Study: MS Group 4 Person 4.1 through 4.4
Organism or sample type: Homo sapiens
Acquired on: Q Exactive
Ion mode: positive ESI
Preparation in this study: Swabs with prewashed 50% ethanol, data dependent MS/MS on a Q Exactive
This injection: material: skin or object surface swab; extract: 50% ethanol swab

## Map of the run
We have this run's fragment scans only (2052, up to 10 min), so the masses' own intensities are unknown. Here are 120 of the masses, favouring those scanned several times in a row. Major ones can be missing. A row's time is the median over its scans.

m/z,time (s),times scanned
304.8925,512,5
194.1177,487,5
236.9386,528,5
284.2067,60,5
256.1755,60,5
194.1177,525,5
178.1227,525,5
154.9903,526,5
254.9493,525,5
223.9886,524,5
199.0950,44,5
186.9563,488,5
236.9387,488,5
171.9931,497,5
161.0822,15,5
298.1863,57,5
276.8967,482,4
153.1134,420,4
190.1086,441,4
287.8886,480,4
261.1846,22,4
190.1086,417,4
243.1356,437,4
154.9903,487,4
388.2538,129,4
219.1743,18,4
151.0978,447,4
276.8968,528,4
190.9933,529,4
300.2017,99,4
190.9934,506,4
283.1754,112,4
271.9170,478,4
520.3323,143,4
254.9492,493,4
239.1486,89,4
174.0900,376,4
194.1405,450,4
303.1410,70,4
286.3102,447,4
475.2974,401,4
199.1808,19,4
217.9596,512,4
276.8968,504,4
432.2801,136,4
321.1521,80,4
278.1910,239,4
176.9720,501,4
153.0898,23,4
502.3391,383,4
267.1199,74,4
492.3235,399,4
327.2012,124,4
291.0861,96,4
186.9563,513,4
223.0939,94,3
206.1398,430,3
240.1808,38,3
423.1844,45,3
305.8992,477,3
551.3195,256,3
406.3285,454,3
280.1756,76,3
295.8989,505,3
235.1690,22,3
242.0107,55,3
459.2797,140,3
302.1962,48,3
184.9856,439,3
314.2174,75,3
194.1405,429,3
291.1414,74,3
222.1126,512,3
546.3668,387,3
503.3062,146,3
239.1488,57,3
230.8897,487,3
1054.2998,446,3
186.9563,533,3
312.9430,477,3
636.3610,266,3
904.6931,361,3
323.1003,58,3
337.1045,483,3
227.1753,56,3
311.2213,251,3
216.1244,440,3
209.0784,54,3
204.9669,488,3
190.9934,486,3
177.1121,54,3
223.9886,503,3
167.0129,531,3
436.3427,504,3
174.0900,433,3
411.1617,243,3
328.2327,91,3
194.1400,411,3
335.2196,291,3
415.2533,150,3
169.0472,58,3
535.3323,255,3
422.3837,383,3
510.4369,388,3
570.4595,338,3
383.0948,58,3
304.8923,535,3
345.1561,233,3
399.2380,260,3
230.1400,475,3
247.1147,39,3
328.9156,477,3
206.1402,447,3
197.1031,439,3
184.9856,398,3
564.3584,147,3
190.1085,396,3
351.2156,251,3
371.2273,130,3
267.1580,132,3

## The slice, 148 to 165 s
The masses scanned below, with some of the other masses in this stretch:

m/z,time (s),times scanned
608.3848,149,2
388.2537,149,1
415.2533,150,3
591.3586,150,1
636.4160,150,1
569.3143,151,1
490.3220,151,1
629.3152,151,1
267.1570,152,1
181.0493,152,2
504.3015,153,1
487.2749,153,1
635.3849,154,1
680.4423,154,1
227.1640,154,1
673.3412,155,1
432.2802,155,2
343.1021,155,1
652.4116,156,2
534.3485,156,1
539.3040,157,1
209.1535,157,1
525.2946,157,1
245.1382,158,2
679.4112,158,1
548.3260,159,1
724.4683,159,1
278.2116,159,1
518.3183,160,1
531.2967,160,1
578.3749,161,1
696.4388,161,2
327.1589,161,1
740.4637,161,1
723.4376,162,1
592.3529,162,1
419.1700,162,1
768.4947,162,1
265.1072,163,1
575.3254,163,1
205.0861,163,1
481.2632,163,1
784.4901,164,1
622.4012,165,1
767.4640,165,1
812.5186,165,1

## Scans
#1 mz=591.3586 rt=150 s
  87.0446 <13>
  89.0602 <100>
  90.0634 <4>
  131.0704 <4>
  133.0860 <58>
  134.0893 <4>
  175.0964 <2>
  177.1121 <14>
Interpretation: [M+H]+ of HO-PEG13-OH (C26H54O14); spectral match. OCCOCCOCCOCCOCCOCCOCCOCCOCCOCCOCCOCCOCCO.
Peak formulas, by exact mass:
- 87.0446: C4H7O2+
- 89.0602: C4H9O2+ (*CCOCCO)
- 131.0704: C6H11O3+
- 175.0964: C8H15O4+

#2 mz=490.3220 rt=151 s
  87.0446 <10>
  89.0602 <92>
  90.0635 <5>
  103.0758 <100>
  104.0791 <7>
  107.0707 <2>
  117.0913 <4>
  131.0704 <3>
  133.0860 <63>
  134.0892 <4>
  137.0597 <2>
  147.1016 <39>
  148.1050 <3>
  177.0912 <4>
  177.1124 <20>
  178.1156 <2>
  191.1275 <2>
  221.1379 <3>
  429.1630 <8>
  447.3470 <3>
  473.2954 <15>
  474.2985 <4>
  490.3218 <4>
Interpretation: [M+NH4]+ of C21H44O11, probably COCCOCCOCCOCCOCCOCCOCCOCCOCCOCCO.
Peak formulas, by exact mass:
- 87.0446: C4H7O2+
- 89.0602: C4H9O2+
- 103.0758: C5H11O2+ (*CCOCCOC)
- 117.0913: C6H13O2+
- 147.1016: C7H15O3+ (*CCOCCOCCOC)
- 473.2954: C21H45O11+
- 490.3218: precursor
Candidates for C21H44O11 [M+NH4]+, with the chance of each:
- COCCOCCOCCOCCOCCOCCOCCOCCOCCOCCO 75%
- not listed 25%

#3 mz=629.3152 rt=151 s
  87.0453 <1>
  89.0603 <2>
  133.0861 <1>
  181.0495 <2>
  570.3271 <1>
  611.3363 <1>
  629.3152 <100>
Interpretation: Comes out with scan 1, and together they fit one molecule, C26H54O14, as [M+H]+ there and [M+K]+ here. [M+K]+ of C26H54O14, probably HO-PEG13-OH, OCCOCCOCCOCCOCCOCCOCCOCCOCCOCCOCCOCCOCCO. Another ion of the same compound would help confirm this.
Peak formulas, by exact mass:
- 89.0603: C4H9O2+ (*CCOCCO)
- 181.0495: C9H9O4+
- 629.3152: precursor

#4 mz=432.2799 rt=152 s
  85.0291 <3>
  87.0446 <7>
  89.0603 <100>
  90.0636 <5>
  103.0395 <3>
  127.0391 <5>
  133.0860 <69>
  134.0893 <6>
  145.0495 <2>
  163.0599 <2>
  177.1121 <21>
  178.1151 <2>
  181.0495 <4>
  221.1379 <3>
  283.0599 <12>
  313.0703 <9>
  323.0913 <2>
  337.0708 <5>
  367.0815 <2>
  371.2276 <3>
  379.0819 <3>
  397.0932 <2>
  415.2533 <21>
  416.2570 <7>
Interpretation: [M+NH4]+ of C18H38O10, probably Nonaethylene glycol, OCCOCCOCCOCCOCCOCCOCCOCCOCCO.
Peak formulas, by exact mass:
- 87.0446: C4H7O2+
- 89.0603: C4H9O2+ (*CCOCCO)
- 127.0391: C6H7O3+
- 181.0495: C9H9O4+
- 415.2533: C18H39O10+
Candidates for C18H38O10 [M+NH4]+, with the chance of each:
- Nonaethylene glycol, OCCOCCOCCOCCOCCOCCOCCOCCOCCO 85%
- not listed 15%

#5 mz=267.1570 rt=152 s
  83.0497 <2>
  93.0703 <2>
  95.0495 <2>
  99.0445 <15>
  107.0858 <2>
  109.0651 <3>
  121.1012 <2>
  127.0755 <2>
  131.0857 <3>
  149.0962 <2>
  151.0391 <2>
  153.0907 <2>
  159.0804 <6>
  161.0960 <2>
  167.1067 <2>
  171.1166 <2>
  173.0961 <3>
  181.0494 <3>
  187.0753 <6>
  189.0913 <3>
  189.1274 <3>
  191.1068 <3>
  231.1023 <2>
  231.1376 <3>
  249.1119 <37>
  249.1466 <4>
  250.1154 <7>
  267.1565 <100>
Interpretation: Ion formula probably C13H24NaO4+. Another ion of the same compound would help confirm this.

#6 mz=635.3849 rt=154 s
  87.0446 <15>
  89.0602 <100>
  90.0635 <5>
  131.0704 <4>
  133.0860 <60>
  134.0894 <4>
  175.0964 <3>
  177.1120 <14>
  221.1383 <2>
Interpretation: [M+H]+ of C28H58O15, probably HO-PEG14-OH, OCCOCCOCCOCCOCCOCCOCCOCCOCCOCCOCCOCCOCCOCCO. Likely class: Organooxygen compounds.
Peak formulas, by exact mass:
- 87.0446: C4H7O2+
- 89.0602: C4H9O2+ (*CCOCCO)
- 131.0704: C6H11O3+
Candidates for C28H58O15 [M+H]+, with the chance of each:
- HO-PEG14-OH, OCCOCCOCCOCCOCCOCCOCCOCCOCCOCCOCCOCCOCCOCCO 83%
- not listed 17%

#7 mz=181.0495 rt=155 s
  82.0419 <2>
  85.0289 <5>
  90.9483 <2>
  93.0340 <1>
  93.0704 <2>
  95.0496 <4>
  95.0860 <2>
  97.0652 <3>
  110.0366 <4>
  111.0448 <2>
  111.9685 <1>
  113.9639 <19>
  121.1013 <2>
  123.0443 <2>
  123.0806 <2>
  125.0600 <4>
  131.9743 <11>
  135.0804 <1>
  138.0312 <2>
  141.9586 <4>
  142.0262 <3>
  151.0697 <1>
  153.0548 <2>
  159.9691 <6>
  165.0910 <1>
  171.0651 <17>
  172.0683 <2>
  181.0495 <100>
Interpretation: Ion formula C9H9O4+; adduct and structure open.

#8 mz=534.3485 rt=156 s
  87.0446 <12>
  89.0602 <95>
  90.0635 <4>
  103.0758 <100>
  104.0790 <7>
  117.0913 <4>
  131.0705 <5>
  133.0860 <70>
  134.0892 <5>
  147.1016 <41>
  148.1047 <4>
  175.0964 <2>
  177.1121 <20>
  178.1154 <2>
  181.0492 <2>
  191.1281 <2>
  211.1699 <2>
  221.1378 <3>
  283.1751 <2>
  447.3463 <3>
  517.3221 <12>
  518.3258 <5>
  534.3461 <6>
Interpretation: [M+NH4]+ of C23H48O12, probably COCCOCCOCCOCCOCCOCCOCCOCCOCCOCCOCCO. Likely class: Organooxygen compounds.
Peak formulas, by exact mass:
- 87.0446: C4H7O2+
- 89.0602: C4H9O2+
- 103.0758: C5H11O2+ (*CCOCCOC)
- 131.0705: C6H11O3+
- 147.1016: C7H15O3+ (*CCOCCOCCOC)
- 517.3221: C23H49O12+
- 534.3461: precursor
Candidates for C23H48O12 [M+NH4]+, with the chance of each:
- COCCOCCOCCOCCOCCOCCOCCOCCOCCOCCOCCO 77%
- not listed 23%

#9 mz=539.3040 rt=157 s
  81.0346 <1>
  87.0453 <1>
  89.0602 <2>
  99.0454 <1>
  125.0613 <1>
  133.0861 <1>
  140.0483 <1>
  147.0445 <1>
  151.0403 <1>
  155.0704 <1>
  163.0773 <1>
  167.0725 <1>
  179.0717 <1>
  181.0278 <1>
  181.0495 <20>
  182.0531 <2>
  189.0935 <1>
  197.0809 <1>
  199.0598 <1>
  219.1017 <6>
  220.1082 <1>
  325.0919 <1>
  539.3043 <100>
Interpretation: Comes out with scan 8, and together they fit one molecule, C23H48O12, as [M+NH4]+ there and [M+Na]+ here. Tentatively COCCOCCOCCOCCOCCOCCOCCOCCOCCOCCOCCO (C23H48O12, [M+Na]+). Likely class: Organooxygen compounds. Another ion of the same compound would help confirm this.
Peak formulas, by exact mass:
- 89.0602: C4H9O2+
- 147.0445: C9H7O2+
- 155.0704: C8H11O3+
- 181.0495: C9H9O4+
- 197.0809: C10H13O4+
- 199.0598: C9H11O5+
- 219.1017: C13H15O3+
- 539.3043: precursor

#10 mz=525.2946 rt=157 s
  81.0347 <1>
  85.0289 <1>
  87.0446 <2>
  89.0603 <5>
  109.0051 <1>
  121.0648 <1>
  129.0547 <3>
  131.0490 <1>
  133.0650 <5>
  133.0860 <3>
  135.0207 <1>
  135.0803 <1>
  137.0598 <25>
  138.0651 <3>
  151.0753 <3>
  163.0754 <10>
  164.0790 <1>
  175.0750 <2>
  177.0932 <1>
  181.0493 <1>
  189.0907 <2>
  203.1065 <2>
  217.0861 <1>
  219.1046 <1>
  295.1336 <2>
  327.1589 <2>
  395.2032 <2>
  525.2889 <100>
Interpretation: Small ions: 89.0603 C4H9O2+, 87.0446 C4H7O2+. Candidate ion formulas, none certain: C30H41N2O6+ 0.10. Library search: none.

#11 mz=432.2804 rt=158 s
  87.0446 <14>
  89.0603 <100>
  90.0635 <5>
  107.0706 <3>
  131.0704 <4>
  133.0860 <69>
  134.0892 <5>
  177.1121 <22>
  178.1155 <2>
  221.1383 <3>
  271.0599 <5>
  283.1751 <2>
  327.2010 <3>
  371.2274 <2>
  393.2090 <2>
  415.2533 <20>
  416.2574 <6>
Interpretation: [M+NH4]+ of C18H38O10, probably Nonaethylene glycol, OCCOCCOCCOCCOCCOCCOCCOCCOCCO. Likely class: Organooxygen compounds.
Peak formulas, by exact mass:
- 87.0446: C4H7O2+
- 89.0603: C4H9O2+ (*CCOCCO)
- 415.2533: C18H39O10+
Candidates for C18H38O10 [M+NH4]+, with the chance of each:
- Nonaethylene glycol, OCCOCCOCCOCCOCCOCCOCCOCCOCCO 87%
- not listed 13%

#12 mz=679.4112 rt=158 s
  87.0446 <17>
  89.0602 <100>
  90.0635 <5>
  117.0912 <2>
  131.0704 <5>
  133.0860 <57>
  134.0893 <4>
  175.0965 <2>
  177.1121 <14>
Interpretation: [M+H]+ of C30H62O16, probably HO-PEG15-OH, OCCOCCOCCOCCOCCOCCOCCOCCOCCOCCOCCOCCOCCOCCOCCO. Likely class: Organooxygen compounds.
Peak formulas, by exact mass:
- 87.0446: C4H7O2+
- 89.0602: C4H9O2+ (*CCOCCO)
- 131.0704: C6H11O3+
Candidates for C30H62O16 [M+H]+, with the chance of each:
- HO-PEG15-OH, OCCOCCOCCOCCOCCOCCOCCOCCOCCOCCOCCOCCOCCOCCOCCO 86%
- not listed 14%

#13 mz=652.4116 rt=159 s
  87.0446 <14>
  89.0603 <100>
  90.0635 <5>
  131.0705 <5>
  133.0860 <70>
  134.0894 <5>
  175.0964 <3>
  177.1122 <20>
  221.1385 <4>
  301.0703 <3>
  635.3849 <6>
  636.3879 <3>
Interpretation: Comes out with scan 6, and the two masses fit one molecule, C28H58O15, as [M+H]+ there and [M+NH4]+ here. [M+NH4]+ of C28H58O15. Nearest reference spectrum HO-PEG14-OH, OCCOCCOCCOCCOCCOCCOCCOCCOCCOCCOCCOCCOCCOCCO; the fit is partial, so an isomer is as likely.
Peak formulas, by exact mass:
- 87.0446: C4H7O2+
- 89.0603: C4H9O2+
- 131.0705: C6H11O3+
- 175.0964: C8H15O4+
- 221.1385: C10H21O5+
- 635.3849: C28H59O15+

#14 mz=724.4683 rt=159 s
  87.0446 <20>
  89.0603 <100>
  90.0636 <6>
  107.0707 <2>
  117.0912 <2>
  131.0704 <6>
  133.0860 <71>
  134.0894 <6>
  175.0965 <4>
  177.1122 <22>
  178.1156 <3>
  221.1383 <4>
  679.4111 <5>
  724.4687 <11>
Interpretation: Ion formula probably C32H70NO16+.
Peak formulas, by exact mass:
- 87.0446: C4H7O2+
- 89.0603: C4H9O2+
- 131.0704: C6H11O3+
- 175.0965: C8H15O4+
- 679.4111: C30H63O16+
- 724.4687: precursor
Candidates for C32H66O16 [M+NH4]+, with the chance of each:
- OCCOCCOCCOCCOCCOCCOCCOCCCCOCCOCCOCCOCCOCCOCCOCCO (in silico) 11%
- CCOCCOCCOCCOCCOCCOCCOCCOCCOCCOCCOCCOCCOCCOCCOCCO 4%
- not listed 85%

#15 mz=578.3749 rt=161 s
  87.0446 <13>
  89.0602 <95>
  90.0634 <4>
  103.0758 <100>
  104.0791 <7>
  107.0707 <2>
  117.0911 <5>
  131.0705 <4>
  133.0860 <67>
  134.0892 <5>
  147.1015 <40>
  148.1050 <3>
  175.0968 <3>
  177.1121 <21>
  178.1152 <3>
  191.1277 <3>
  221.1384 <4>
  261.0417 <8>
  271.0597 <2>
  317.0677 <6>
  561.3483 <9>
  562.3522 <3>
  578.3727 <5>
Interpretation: [M+NH4]+ of C25H52O13, probably COCCOCCOCCOCCOCCOCCOCCOCCOCCOCCOCCOCCO.
Peak formulas, by exact mass:
- 87.0446: C4H7O2+
- 89.0602: C4H9O2+
- 103.0758: C5H11O2+ (*CCOCCOC)
- 117.0911: C6H13O2+
- 131.0705: C6H11O3+
- 147.1015: C7H15O3+ (*CCOCCOCCOC)
- 561.3483: C25H53O13+
- 578.3727: precursor
Candidates for C25H52O13 [M+NH4]+, with the chance of each:
- COCCOCCOCCOCCOCCOCCOCCOCCOCCOCCOCCOCCO 70%
- not listed 30%

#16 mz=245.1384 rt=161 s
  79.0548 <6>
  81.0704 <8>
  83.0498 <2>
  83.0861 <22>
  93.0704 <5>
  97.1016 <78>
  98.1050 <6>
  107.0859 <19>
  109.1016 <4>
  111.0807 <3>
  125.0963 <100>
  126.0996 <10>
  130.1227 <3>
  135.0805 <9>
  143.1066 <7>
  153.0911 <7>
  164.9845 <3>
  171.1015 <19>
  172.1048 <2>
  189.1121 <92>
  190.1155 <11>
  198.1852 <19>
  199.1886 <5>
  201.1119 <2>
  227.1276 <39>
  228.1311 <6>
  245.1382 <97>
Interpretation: Ion formula C12H21O5+; adduct and structure open.
Peak formulas, by exact mass:
- 79.0548: C6H7+
- 81.0704: C6H9+
- 83.0861: C6H11+
- 93.0704: C7H9+
- 97.1016: C7H13+
- 107.0859: C8H11+
- 125.0963: C8H13O+
- 135.0805: C9H11O+
- 143.1066: C8H15O2+
- 153.0911: C9H13O2+
- 171.1015: C9H15O3+
- 189.1121: C9H17O4+
- 227.1276: C12H19O4+
- 245.1382: precursor

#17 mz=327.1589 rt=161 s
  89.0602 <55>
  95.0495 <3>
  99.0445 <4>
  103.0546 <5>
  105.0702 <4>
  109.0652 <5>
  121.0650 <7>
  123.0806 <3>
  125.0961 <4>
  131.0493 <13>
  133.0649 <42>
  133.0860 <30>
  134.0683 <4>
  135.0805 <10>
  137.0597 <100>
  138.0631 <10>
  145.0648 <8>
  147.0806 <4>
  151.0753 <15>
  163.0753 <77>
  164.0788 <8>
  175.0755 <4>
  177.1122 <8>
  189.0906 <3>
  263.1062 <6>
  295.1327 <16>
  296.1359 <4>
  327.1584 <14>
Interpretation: Ion formula C20H23O4+; adduct and structure open.
Peak formulas, by exact mass:
- 103.0546: C8H7+
- 105.0702: C8H9+
- 109.0652: C7H9O+
- 121.0650: C8H9O+
- 131.0493: C9H7O+
- 133.0649: C9H9O+
- 135.0805: C9H11O+
- 137.0597: C8H9O2+
- 145.0648: C10H9O+
- 151.0753: C9H11O2+
- 163.0753: C10H11O2+
- 263.1062: C18H15O2+
- 295.1327: C19H19O3+
- 327.1584: precursor

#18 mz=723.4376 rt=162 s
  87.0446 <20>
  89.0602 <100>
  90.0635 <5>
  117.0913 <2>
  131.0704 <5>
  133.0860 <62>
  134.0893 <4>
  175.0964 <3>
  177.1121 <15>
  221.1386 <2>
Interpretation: Best structure, with high confidence: HO-PEG16-OH, OCCOCCOCCOCCOCCOCCOCCOCCOCCOCCOCCOCCOCCOCCOCCOCCO (C32H66O17, [M+H]+). Likely class: Organooxygen compounds.
Peak formulas, by exact mass:
- 87.0446: C4H7O2+
- 89.0602: C4H9O2+ (*CCOCCO)
- 131.0704: C6H11O3+
Candidates for C32H66O17 [M+H]+, with the chance of each:
- HO-PEG16-OH, OCCOCCOCCOCCOCCOCCOCCOCCOCCOCCOCCOCCOCCOCCOCCOCCO 95%
- not listed 5%

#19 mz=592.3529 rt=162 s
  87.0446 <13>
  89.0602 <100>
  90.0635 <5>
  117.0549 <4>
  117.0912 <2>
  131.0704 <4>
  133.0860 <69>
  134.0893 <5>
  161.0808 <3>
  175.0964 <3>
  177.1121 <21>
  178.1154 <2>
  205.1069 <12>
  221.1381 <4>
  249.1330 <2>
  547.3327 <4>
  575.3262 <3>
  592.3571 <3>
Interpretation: C25H54NO14+; most likely C25H50O14 as [M+NH4]+. No structure assigned. Likely class: Carboxylic acids and derivatives.
Peak formulas, by exact mass:
- 87.0446: C4H7O2+
- 89.0602: C4H9O2+
- 117.0549: C5H9O3+
- 131.0704: C6H11O3+
- 205.1069: C9H17O5+
- 592.3571: precursor
Candidates for C25H50O14 [M+NH4]+, with the chance of each:
- O=C(O)CCOCCOCCOCCOCCOCCOCCOCCOCCOCCOCCOCCO 13%
- O=COCCOCCOCCOCCOCCOCCOCCOCCOCCOCCOCCOCCO (in silico) 12%
- COC(=O)COCCOCCOCCOCCOCCOCCOCCOCCOCCOCCOCCO 9%
- not listed 66%

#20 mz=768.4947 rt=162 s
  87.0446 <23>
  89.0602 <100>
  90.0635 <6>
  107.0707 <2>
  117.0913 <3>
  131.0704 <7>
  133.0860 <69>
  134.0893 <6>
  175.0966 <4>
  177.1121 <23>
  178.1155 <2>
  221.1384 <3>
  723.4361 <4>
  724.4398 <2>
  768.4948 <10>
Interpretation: C34H74NO17+; most likely C34H70O17 as [M+NH4]+. No structure assigned. Likely class: Organooxygen compounds.
Peak formulas, by exact mass:
- 87.0446: C4H7O2+
- 89.0602: C4H9O2+
- 131.0704: C6H11O3+
- 175.0966: C8H15O4+
- 768.4948: precursor
Candidates for C34H70O17 [M+NH4]+, with the chance of each:
- CCOCCOCCOCCOCCOCCOCCOCCOCCOCCOCCOCCOCCOCCOCCOCCOCCO (in silico) 14%
- not listed 86%

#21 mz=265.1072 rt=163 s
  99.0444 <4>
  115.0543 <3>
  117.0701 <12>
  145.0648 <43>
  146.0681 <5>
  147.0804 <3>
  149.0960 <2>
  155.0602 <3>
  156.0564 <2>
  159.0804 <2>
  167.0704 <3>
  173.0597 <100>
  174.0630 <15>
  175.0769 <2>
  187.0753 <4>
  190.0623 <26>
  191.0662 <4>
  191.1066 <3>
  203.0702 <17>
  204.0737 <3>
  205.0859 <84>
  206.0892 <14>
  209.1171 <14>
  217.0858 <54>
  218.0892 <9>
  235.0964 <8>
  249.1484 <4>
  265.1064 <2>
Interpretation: Ion formula C14H17O5+; adduct and structure open.
Peak formulas, by exact mass:
- 117.0701: C9H9+
- 145.0648: C10H9O+
- 173.0597: C11H9O2+
- 187.0753: C12H11O2+
- 190.0623: C11H10O3+•
- 203.0702: C12H11O3+
- 205.0859: C12H13O3+
- 209.1171: C12H17O3+
- 217.0858: C13H13O3+
- 235.0964: C13H15O4+
- 265.1064: precursor

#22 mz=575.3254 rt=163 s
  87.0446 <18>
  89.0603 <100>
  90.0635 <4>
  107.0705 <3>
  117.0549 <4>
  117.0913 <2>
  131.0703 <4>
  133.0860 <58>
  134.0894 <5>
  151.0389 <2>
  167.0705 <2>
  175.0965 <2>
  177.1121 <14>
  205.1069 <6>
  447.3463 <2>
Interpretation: Comes out with scan 19, and together they fit one molecule, C25H50O14, as [M+NH4]+ there and [M+H]+ here. That would make the ion C25H51O14+.
Peak formulas, by exact mass:
- 87.0446: C4H7O2+
- 89.0603: C4H9O2+
- 117.0549: C5H9O3+
- 131.0703: C6H11O3+
- 205.1069: C9H17O5+

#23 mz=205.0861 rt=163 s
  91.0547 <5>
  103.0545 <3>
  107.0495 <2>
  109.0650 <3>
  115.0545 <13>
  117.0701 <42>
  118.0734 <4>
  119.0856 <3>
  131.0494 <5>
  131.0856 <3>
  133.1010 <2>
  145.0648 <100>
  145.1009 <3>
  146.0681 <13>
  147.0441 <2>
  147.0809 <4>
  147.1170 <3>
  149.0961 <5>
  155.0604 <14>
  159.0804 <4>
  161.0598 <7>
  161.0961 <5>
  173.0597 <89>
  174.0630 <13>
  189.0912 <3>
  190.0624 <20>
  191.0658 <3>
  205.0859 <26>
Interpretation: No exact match. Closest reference: Sinapyl alcohol, COc1cc(C=CCO)cc(OC)c1O ([M+H-H2O]+ 193.0859), shifted by +12.0000 (+C). Ion formula C12H13O3+. The scaffold is a hypothesis.
Peak formulas, by exact mass:
- 91.0547: C7H7+
- 103.0545: C8H7+
- 107.0495: C7H7O+
- 109.0650: C7H9O+
- 115.0545: C9H7+
- 117.0701: C9H9+
- 119.0856: C9H11+
- 131.0494: C9H7O+
- 131.0856: C10H11+
- 145.0648: C10H9O+
- 147.0441: C9H7O2+
- 147.0809: C10H11O+
- 161.0598: C10H9O2+
- 173.0597: C11H9O2+
- 190.0624: C11H10O3+•
- 205.0859: precursor

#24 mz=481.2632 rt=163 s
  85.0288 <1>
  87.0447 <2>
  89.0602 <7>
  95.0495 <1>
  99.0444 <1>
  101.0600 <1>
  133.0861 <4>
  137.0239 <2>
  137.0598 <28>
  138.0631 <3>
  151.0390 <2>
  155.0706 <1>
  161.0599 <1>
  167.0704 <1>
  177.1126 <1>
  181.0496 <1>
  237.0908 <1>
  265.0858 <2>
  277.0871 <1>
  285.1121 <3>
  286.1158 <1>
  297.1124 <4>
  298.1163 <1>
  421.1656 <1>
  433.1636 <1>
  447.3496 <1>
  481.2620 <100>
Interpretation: Tentatively decaethylene glycol, OCCOCCOCCOCCOCCOCCOCCOCCOCCOCCO (C20H42O11, [M+Na]+). This scan alone may not settle the call.
Peak formulas, by exact mass:
- 87.0447: C4H7O2+
- 89.0602: C4H9O2+
- 137.0239: C7H5O3+
- 137.0598: C8H9O2+
- 151.0390: C8H7O3+
- 155.0706: C8H11O3+
- 181.0496: C9H9O4+
- 481.2620: precursor
Candidates for C20H42O11 [M+Na]+, with the chance of each:
- decaethylene glycol, OCCOCCOCCOCCOCCOCCOCCOCCOCCOCCO 51%
- not listed 49%

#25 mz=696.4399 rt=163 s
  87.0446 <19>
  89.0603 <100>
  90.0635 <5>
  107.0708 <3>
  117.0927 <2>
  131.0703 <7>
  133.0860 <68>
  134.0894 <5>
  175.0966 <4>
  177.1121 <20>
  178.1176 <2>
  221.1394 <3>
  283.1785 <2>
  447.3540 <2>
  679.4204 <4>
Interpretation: Comes out with scan 12, and together they fit one molecule, C30H62O16, as [M+H]+ there and [M+NH4]+ here. [M+NH4]+ of C30H62O16, probably HO-PEG15-OH, OCCOCCOCCOCCOCCOCCOCCOCCOCCOCCOCCOCCOCCOCCOCCO. Likely class: Organooxygen compounds.
Peak formulas, by exact mass:
- 87.0446: C4H7O2+
- 89.0603: C4H9O2+ (*CCOCCO)
- 131.0703: C6H11O3+
Candidates for C30H62O16 [M+NH4]+, with the chance of each:
- HO-PEG15-OH, OCCOCCOCCOCCOCCOCCOCCOCCOCCOCCOCCOCCOCCOCCOCCO 89%
- not listed 11%

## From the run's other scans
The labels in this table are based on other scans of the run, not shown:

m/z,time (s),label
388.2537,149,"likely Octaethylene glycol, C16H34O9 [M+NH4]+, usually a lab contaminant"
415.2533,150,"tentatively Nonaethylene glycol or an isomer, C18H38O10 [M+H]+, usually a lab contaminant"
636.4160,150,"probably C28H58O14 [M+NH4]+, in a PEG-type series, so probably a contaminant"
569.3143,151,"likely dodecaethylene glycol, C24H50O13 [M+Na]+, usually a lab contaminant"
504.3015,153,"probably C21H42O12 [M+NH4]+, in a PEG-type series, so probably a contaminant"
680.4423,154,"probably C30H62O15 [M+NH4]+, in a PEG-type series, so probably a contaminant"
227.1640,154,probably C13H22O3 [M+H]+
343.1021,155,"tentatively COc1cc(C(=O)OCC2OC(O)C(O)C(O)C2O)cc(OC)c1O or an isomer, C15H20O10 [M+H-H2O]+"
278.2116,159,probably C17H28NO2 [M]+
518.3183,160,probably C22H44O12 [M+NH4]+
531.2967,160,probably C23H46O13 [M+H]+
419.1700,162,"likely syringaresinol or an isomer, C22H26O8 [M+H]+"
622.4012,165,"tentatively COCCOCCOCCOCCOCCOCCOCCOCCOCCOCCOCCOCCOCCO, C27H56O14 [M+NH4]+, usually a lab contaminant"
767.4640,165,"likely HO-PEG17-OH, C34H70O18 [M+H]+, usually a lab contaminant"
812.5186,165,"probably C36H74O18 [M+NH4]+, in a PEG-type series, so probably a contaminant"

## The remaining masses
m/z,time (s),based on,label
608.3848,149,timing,"probably [M+NH4]+ of the molecule that gives 591.3586 (putatively HO-PEG13-OH), usually a lab contaminant"
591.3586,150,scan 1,"putatively HO-PEG13-OH, C26H54O14 [M+H]+, usually a lab contaminant"
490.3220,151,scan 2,"likely COCCOCCOCCOCCOCCOCCOCCOCCOCCOCCO, C21H44O11 [M+NH4]+, usually a lab contaminant"
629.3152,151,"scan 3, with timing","probably [M+K]+ of the molecule that gives 591.3586 (putatively HO-PEG13-OH), usually a lab contaminant"
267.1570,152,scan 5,tentatively C13H24NaO4+
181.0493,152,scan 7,probably C9H9O4+
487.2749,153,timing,"probably [M+H]+ of the molecule that gives 504.3015 (C21H42O12), in a PEG-type series, so probably a contaminant"
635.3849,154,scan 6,"likely HO-PEG14-OH, C28H58O15 [M+H]+, usually a lab contaminant"
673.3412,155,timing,"probably [M+K]+ of the molecule that gives 635.3849 (likely HO-PEG14-OH), usually a lab contaminant"
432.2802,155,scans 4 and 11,"likely Nonaethylene glycol, C18H38O10 [M+NH4]+, usually a lab contaminant"
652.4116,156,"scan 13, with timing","probably [M+NH4]+ of the molecule that gives 635.3849 (likely HO-PEG14-OH), usually a lab contaminant"
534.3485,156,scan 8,"likely COCCOCCOCCOCCOCCOCCOCCOCCOCCOCCOCCO, C23H48O12 [M+NH4]+, usually a lab contaminant"
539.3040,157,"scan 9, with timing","probably [M+Na]+ of the molecule that gives 534.3485 (likely COCCOCCOCCOCCOCCOCCOCCOCCOCCOCCOCCO), usually a lab contaminant"
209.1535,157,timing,probably [M+H-H2O]+ of the molecule that gives 227.1640 (C13H22O3)
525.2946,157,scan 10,unknown
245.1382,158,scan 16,C12H21O5+
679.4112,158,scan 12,"likely HO-PEG15-OH, C30H62O16 [M+H]+, usually a lab contaminant"
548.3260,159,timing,probably [M+NH4]+ of the molecule that gives 531.2967 (C23H46O13)
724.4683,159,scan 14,"tentatively C32H70NO16+, in a PEG-type series, so probably a contaminant"
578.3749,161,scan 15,"likely COCCOCCOCCOCCOCCOCCOCCOCCOCCOCCOCCOCCO, C25H52O13 [M+NH4]+, usually a lab contaminant"
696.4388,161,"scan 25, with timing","probably [M+NH4]+ of the molecule that gives 679.4112 (likely HO-PEG15-OH), usually a lab contaminant"
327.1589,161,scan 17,C20H23O4+
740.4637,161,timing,"probably [M+NH4]+ of the molecule that gives 723.4376 (HO-PEG16-OH), usually a lab contaminant"
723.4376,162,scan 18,"HO-PEG16-OH, C32H66O17 [M+H]+, usually a lab contaminant"
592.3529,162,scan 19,"probably C25H50O14 [M+NH4]+, in a PEG-type series, so probably a contaminant"
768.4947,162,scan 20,"probably C34H70O17 [M+NH4]+, in a PEG-type series, so probably a contaminant"
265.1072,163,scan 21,C14H17O5+
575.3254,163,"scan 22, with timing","probably [M+H]+ of the molecule that gives 592.3529 (C25H50O14), in a PEG-type series, so probably a contaminant"
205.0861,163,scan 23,C12H13O3+
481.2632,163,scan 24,"tentatively decaethylene glycol, C20H42O11 [M+Na]+, usually a lab contaminant"
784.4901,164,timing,"probably [M+NH4]+ of the molecule that gives 767.4640 (likely HO-PEG17-OH), usually a lab contaminant"

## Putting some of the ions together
- At 150 s, 3 masses probably come from one molecule, putatively HO-PEG13-OH (C26H54O14), usually a lab contaminant: 591.3586 [M+H]+, 608.3848 [M+NH4]+ and 629.3152 [M+K]+.
- At 153 s, 2 masses probably come from one molecule, C21H42O12, in a PEG-type series, so probably a contaminant: 504.3015 [M+NH4]+ and 487.2749 [M+H]+.
- At 154 s, 3 masses probably come from one molecule, likely HO-PEG14-OH (C28H58O15), usually a lab contaminant: 635.3849 [M+H]+, 652.4116 [M+NH4]+ and 673.3412 [M+K]+.
- At 154 s, 2 masses probably come from one molecule, C13H22O3: 227.1640 [M+H]+ and 209.1535 [M+H-H2O]+.
- At 156 s, 2 masses probably come from one molecule, likely COCCOCCOCCOCCOCCOCCOCCOCCOCCOCCOCCO (C23H48O12), usually a lab contaminant: 534.3485 [M+NH4]+ and 539.3040 [M+Na]+.
- At 158 s, 2 masses probably come from one molecule, likely HO-PEG15-OH (C30H62O16), usually a lab contaminant: 679.4112 [M+H]+ and 696.4388 [M+NH4]+.
- At 160 s, 2 masses probably come from one molecule, C23H46O13: 531.2967 [M+H]+ and 548.3260 [M+NH4]+.
- At 162 s, 2 masses probably come from one molecule, HO-PEG16-OH (C32H66O17), usually a lab contaminant: 723.4376 [M+H]+ and 740.4637 [M+NH4]+.
- At 162 s, 2 masses probably come from one molecule, C25H50O14, in a PEG-type series, so probably a contaminant: 592.3529 [M+NH4]+ and 575.3254 [M+H]+.
- At 165 s, 2 masses probably come from one molecule, likely HO-PEG17-OH (C34H70O18), usually a lab contaminant: 767.4640 [M+H]+ and 784.4901 [M+NH4]+.